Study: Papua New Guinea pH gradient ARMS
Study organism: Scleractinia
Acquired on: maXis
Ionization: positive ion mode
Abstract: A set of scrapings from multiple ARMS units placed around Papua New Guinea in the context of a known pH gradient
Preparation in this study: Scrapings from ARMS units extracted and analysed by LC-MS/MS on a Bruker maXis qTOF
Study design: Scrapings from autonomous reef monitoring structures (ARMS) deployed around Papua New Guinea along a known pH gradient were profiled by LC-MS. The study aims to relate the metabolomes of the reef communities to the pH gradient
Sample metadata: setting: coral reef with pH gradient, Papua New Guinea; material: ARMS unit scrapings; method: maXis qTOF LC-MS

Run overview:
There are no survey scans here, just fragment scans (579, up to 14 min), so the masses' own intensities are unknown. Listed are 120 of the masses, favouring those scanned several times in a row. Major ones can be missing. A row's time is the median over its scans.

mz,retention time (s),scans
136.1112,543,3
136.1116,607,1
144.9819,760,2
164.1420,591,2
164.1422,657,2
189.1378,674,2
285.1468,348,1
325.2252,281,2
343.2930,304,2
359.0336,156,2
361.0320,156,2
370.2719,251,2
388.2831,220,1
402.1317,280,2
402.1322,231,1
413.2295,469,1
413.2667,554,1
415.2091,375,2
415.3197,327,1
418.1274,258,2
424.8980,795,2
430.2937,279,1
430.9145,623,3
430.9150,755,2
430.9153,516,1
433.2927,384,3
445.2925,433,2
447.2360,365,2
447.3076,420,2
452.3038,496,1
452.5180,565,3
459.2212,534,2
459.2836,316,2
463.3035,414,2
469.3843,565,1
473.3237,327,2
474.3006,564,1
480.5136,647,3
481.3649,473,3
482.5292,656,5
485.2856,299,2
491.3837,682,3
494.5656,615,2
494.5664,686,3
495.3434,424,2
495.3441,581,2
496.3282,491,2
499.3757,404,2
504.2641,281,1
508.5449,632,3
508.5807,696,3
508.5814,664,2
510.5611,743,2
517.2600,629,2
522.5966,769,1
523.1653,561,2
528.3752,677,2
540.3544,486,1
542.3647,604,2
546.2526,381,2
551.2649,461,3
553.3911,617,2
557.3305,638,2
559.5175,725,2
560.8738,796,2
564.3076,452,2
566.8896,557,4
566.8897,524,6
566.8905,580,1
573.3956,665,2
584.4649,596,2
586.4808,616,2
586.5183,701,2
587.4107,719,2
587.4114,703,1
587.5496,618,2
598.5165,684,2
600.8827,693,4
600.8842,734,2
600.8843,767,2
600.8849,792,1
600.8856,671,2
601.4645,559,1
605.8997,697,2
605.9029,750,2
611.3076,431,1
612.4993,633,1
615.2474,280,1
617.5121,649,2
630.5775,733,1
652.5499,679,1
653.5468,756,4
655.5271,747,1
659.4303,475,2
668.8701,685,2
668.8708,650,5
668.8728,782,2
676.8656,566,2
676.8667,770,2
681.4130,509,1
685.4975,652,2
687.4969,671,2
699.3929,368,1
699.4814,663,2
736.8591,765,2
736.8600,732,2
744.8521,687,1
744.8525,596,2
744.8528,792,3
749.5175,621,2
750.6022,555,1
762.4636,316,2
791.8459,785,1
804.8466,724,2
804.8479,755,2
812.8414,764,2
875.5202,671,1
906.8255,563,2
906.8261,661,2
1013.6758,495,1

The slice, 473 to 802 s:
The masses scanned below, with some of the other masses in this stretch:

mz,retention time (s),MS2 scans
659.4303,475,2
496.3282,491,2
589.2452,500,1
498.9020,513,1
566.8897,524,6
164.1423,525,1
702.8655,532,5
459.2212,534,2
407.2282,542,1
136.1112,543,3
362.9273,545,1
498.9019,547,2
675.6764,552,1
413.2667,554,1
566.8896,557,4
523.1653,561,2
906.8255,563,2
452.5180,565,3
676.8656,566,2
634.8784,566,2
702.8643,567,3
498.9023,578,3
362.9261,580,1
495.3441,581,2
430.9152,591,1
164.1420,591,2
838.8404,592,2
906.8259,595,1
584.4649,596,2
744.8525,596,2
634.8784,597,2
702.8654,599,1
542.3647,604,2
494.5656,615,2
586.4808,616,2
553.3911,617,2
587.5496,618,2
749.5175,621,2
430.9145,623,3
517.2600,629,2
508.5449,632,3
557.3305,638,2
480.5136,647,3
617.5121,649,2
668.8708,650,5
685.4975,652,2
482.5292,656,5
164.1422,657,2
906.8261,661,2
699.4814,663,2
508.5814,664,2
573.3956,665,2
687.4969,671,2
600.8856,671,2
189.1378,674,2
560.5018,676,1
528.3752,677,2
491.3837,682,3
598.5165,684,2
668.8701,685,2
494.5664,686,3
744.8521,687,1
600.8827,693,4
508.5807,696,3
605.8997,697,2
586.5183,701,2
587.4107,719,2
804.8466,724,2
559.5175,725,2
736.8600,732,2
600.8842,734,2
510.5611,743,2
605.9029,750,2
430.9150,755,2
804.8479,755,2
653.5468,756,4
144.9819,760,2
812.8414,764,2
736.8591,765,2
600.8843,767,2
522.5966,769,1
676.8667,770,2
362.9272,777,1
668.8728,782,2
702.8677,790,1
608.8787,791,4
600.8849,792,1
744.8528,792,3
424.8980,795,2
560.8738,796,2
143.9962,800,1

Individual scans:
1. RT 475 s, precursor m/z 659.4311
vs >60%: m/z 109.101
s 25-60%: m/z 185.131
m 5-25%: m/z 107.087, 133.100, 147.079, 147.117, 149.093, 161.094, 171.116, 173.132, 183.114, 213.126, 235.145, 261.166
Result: Tentatively Fucoxanthin, CC(=O)OC1CC(C)(C)C(=C=CC(C)=CC=CC(C)=CC=CC=C(C)C=CC=C(C)C(=O)CC23OC2(C)CC(O)CC3(C)C)C(C)(O)C1 (C42H58O6, [M+H]+). (p = 0.61).
Ranked candidates for C42H58O6 [M+H]+: Fucoxanthin, CC(=O)OC1CC(C)(C)C(=C=CC(C)=CC=CC(C)=CC=CC=C(C)C=CC=C(C)C(=O)CC23OC2(C)CC(O)CC3(C)C)C(C)(O)C1, p=61%; CC(=O)OC1CC(O)C(=C=C(C)C(C)=CC=CC(C)=CC=CC=C(C)C=CC=C(C)C(=O)CC23OC2(C)CC(O)CC3(C)C)C(C)(C)C1, p=4%; other, p=35%

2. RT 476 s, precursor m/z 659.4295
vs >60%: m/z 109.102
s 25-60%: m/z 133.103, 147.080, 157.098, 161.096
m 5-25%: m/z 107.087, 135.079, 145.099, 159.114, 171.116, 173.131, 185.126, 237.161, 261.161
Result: [M+H]+ of C42H58O6; a weak lead is Fucoxanthin, CC(=O)OC1CC(C)(C)C(=C=CC(C)=CC=CC(C)=CC=CC=C(C)C=CC=C(C)C(=O)CC23OC2(C)CC(O)CC3(C)C)C(C)(O)C1 or something close to it. (p = 0.69). Likely class: Prenol lipids.
Ranked candidates for C42H58O6 [M+H]+: Fucoxanthin, CC(=O)OC1CC(C)(C)C(=C=CC(C)=CC=CC(C)=CC=CC=C(C)C=CC=C(C)C(=O)CC23OC2(C)CC(O)CC3(C)C)C(C)(O)C1, p=34%; other, p=66%

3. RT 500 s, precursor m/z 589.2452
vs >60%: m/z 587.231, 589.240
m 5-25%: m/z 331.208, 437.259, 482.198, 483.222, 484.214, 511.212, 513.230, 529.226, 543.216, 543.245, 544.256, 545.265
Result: Best ion formula, uncertain: C35H33N4O5+.

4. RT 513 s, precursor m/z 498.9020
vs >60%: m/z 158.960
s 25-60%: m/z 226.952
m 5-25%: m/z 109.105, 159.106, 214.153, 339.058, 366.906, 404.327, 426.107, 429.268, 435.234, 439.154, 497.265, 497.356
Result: Reads as salt cluster ion. This scan alone may not settle the call. (p = 0.77)

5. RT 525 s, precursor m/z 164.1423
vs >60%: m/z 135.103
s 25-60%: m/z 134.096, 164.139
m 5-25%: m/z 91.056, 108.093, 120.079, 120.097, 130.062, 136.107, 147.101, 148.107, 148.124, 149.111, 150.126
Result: Best ion formula, uncertain: C11H18N+. (p = 0.63)

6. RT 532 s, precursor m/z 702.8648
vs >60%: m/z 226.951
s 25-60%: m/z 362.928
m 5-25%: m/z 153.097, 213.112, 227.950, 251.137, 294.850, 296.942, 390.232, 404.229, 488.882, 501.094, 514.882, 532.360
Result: Reads as salt cluster ion. This scan alone may not settle the call. (p = 0.72)

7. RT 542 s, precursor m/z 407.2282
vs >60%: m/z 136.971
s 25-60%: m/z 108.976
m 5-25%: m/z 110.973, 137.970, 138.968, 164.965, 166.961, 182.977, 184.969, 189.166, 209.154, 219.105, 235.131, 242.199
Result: Best ion formula, uncertain: C20H39O4S2+. (p = 0.60).
Ranked candidates for C20H38O4S2 [M+H]+: CCCCC(CC)COC(=O)CSSCC(=O)OCC(CC)CCCC, p=19%; CCCCC(CCC)OC(=O)CSSCC(=O)OC(CCC)CCCC, p=4%; CCCCCC(CC)OC(=O)CSSCC(=O)OC(CC)CCCCC, p=3%; other, p=74%

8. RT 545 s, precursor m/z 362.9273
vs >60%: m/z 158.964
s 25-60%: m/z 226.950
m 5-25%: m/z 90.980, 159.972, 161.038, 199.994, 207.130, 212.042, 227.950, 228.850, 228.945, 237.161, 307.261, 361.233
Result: Reads as salt cluster ion. (p = 0.80)

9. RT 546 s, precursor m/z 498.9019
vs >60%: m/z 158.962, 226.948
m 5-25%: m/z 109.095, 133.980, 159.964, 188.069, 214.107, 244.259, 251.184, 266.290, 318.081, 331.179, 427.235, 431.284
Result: Reads as salt cluster ion. This scan alone may not settle the call. (p = 0.76)

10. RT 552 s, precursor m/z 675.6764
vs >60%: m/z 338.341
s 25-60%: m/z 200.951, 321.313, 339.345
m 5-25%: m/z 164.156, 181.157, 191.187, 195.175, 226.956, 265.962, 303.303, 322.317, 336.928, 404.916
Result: A weak lead: FA 22:1 amide, C22H43NO, [2M+H]+. Another ion of the same compound would help confirm this. (p = 0.62)

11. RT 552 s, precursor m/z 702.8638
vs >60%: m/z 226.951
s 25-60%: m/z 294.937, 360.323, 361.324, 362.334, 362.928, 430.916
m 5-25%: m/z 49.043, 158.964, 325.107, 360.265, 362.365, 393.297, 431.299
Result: Reads as salt cluster ion. This scan alone may not settle the call. (p = 0.74)

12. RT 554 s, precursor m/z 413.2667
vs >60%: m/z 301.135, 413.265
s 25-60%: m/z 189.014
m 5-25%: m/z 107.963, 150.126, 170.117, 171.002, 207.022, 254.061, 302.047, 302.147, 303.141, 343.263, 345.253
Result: Composition C24H38NaO4+; not identified further. Some main peaks are unassigned, so the spectrum may be mixed.

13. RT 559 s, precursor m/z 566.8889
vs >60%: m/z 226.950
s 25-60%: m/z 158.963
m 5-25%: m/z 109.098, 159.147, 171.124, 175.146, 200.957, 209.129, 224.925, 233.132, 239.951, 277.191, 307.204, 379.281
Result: Reads as salt cluster ion. This scan alone may not settle the call. (p = 0.62)

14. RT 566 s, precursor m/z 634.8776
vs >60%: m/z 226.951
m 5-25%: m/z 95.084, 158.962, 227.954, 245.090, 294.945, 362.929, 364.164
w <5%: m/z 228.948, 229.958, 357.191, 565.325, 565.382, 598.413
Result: Reads as salt cluster ion. This scan alone may not settle the call. (p = 0.78)

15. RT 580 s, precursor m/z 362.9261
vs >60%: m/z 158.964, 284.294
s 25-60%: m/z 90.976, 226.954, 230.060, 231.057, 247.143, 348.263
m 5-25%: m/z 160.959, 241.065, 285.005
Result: Reads as salt cluster ion. This scan alone may not settle the call. (p = 0.76)

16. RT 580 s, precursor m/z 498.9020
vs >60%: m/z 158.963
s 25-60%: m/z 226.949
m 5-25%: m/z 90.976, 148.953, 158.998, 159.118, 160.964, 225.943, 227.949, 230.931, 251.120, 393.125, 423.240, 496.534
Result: Reads as salt cluster ion. This scan alone may not settle the call. (p = 0.78)

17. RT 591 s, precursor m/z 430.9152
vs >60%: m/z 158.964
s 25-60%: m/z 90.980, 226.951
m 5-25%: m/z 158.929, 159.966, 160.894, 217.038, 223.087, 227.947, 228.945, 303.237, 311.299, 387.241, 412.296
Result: Reads as salt cluster ion. (p = 0.80)

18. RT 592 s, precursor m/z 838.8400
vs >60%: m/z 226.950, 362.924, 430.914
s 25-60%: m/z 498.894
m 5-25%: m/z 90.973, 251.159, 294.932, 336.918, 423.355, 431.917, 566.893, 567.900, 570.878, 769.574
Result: Reads as salt cluster ion. This scan alone may not settle the call. (p = 0.91)

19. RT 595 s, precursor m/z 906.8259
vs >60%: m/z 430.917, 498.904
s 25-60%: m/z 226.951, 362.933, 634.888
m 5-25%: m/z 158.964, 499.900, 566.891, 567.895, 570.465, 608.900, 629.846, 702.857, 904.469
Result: Reads as salt cluster ion. This scan alone may not settle the call. (p = 0.88)

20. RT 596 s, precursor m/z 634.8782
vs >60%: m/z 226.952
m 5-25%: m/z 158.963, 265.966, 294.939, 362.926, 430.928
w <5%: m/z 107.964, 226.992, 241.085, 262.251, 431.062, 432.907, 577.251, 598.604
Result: Reads as salt cluster ion. (p = 0.80)

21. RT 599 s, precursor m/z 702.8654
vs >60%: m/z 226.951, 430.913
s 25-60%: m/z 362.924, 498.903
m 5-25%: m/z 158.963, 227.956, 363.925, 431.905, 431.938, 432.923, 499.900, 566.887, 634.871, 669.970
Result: Reads as salt cluster ion. This scan alone may not settle the call. (p = 0.77)

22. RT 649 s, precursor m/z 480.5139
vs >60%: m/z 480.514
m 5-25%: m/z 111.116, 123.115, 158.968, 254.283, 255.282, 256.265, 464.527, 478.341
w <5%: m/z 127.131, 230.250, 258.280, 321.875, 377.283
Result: Best ion formula, uncertain: C32H66NO+.

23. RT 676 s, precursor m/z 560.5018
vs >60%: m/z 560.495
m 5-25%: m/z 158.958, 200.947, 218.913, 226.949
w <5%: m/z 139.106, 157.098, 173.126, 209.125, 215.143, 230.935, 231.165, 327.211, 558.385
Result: Best ion formula, uncertain: C34H67NNaO3+. Another ion of the same compound would help confirm this.

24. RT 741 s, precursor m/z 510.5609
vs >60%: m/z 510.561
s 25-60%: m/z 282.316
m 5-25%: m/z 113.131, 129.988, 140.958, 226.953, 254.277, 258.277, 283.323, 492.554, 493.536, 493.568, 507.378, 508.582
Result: Losses from the precursor: NH3 to 493.536. Best ion formula, uncertain: C34H72NO+.

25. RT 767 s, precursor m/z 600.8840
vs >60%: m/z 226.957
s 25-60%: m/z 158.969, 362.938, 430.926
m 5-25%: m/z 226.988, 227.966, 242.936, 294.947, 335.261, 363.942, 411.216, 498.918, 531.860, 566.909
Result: Reads as inorganic or metal-containing ion. (p = 0.80)

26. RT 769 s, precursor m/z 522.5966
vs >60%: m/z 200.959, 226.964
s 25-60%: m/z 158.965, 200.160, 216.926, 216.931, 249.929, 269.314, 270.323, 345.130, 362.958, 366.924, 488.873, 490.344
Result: Best ion formula, uncertain: C36H76N+.

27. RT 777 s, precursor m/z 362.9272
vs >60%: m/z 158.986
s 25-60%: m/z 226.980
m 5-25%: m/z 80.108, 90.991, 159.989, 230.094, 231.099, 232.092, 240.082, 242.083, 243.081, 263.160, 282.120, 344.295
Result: Reads as salt cluster ion. This scan alone may not settle the call. (p = 0.73)

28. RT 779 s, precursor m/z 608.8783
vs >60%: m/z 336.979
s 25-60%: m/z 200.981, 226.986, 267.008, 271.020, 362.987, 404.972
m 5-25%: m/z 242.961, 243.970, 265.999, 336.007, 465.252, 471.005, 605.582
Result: Reads as inorganic or metal-containing ion. This scan alone may not settle the call. (p = 0.75)

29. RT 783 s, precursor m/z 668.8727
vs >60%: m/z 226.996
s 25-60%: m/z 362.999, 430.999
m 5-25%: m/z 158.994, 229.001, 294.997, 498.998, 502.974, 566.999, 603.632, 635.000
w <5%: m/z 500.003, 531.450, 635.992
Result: Reads as inorganic or metal-containing ion. This scan alone may not settle the call. (p = 0.69)

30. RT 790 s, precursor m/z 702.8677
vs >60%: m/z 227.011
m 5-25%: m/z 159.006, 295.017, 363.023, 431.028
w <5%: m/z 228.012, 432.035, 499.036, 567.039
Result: Reads as salt cluster ion. This scan alone may not settle the call. (p = 0.89)

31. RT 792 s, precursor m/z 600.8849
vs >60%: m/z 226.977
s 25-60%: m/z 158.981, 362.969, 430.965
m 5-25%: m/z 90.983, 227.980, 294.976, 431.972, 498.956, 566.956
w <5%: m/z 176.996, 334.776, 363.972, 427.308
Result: Reads as inorganic or metal-containing ion. This scan alone may not settle the call. (p = 0.77)

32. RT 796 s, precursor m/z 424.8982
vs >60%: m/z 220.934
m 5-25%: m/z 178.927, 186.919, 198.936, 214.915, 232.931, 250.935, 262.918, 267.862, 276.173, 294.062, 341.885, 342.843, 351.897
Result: Reads as inorganic or metal-containing ion. This scan alone may not settle the call. (p = 0.65)

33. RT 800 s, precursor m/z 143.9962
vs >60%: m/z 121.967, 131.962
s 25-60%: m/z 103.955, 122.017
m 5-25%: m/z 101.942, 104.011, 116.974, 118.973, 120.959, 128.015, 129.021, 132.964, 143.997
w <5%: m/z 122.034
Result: Reads as inorganic or metal-containing ion. (p = 0.80)

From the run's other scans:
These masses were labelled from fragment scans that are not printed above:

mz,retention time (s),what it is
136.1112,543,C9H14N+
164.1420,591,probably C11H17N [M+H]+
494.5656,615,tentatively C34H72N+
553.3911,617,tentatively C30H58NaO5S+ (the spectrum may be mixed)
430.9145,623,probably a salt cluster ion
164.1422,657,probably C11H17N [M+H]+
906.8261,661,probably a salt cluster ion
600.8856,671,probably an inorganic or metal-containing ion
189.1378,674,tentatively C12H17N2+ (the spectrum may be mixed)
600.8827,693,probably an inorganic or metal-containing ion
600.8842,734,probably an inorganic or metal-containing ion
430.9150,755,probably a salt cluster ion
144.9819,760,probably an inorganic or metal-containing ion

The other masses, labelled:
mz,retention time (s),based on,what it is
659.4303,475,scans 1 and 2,"tentatively Fucoxanthin, C42H58O6 [M+H]+"
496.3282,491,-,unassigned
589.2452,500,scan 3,tentatively C35H33N4O5+
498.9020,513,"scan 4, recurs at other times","probably a salt cluster ion (perhaps background, or a peak's tail)"
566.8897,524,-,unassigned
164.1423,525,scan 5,tentatively C11H18N+
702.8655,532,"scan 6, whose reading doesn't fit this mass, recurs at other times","unassigned (perhaps background, or a peak's tail)"
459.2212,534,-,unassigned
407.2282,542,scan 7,tentatively C20H39O4S2+
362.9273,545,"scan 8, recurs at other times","probably a salt cluster ion (perhaps background, or a peak's tail)"
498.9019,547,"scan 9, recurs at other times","probably a salt cluster ion (perhaps background, or a peak's tail)"
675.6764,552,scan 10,"tentatively FA 22:1 amide, C22H43NO [2M+H]+, usually a lab contaminant"
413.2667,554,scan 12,probably C24H38NaO4+ (the spectrum may be mixed)
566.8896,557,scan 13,probably a salt cluster ion
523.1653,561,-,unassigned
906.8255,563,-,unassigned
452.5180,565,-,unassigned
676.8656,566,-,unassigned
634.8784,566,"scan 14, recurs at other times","probably a salt cluster ion (perhaps background, or a peak's tail)"
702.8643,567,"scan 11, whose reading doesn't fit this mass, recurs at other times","unassigned (perhaps background, or a peak's tail)"
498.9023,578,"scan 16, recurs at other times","probably a salt cluster ion (perhaps background, or a peak's tail)"
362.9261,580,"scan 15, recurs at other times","probably a salt cluster ion (perhaps background, or a peak's tail)"
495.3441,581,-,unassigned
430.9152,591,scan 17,probably a salt cluster ion
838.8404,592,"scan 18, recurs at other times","probably a salt cluster ion (perhaps background, or a peak's tail)"
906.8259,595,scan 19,probably a salt cluster ion
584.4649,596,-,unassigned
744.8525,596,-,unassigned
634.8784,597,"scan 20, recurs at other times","probably a salt cluster ion (perhaps background, or a peak's tail)"
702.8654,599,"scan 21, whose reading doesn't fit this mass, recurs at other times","unassigned (perhaps background, or a peak's tail)"
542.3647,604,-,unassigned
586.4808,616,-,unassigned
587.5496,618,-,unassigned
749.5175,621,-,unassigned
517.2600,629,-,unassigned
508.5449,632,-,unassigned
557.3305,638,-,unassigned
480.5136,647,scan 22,tentatively C32H66NO+
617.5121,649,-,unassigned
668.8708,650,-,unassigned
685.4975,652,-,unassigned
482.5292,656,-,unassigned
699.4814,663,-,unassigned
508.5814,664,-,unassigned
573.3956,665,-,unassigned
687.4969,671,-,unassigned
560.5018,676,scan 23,tentatively C34H67NNaO3+
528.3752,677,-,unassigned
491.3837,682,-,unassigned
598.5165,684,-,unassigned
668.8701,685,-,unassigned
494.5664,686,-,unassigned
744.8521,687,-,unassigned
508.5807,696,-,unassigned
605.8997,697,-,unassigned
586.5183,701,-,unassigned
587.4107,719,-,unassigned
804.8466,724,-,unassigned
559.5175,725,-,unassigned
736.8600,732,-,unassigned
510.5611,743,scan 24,tentatively C34H72NO+
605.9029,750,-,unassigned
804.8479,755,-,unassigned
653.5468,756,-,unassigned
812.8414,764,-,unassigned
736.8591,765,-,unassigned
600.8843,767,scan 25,probably an inorganic or metal-containing ion
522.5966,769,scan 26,tentatively C36H76N+
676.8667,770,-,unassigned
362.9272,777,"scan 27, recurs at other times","probably a salt cluster ion (perhaps background, or a peak's tail)"
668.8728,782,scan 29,probably an inorganic or metal-containing ion
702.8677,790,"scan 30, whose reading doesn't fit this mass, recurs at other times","unassigned (perhaps background, or a peak's tail)"
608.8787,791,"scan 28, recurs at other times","probably an inorganic or metal-containing ion (perhaps background, or a peak's tail)"
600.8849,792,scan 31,probably an inorganic or metal-containing ion
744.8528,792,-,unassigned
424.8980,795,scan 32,probably an inorganic or metal-containing ion
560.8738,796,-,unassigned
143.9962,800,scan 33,probably an inorganic or metal-containing ion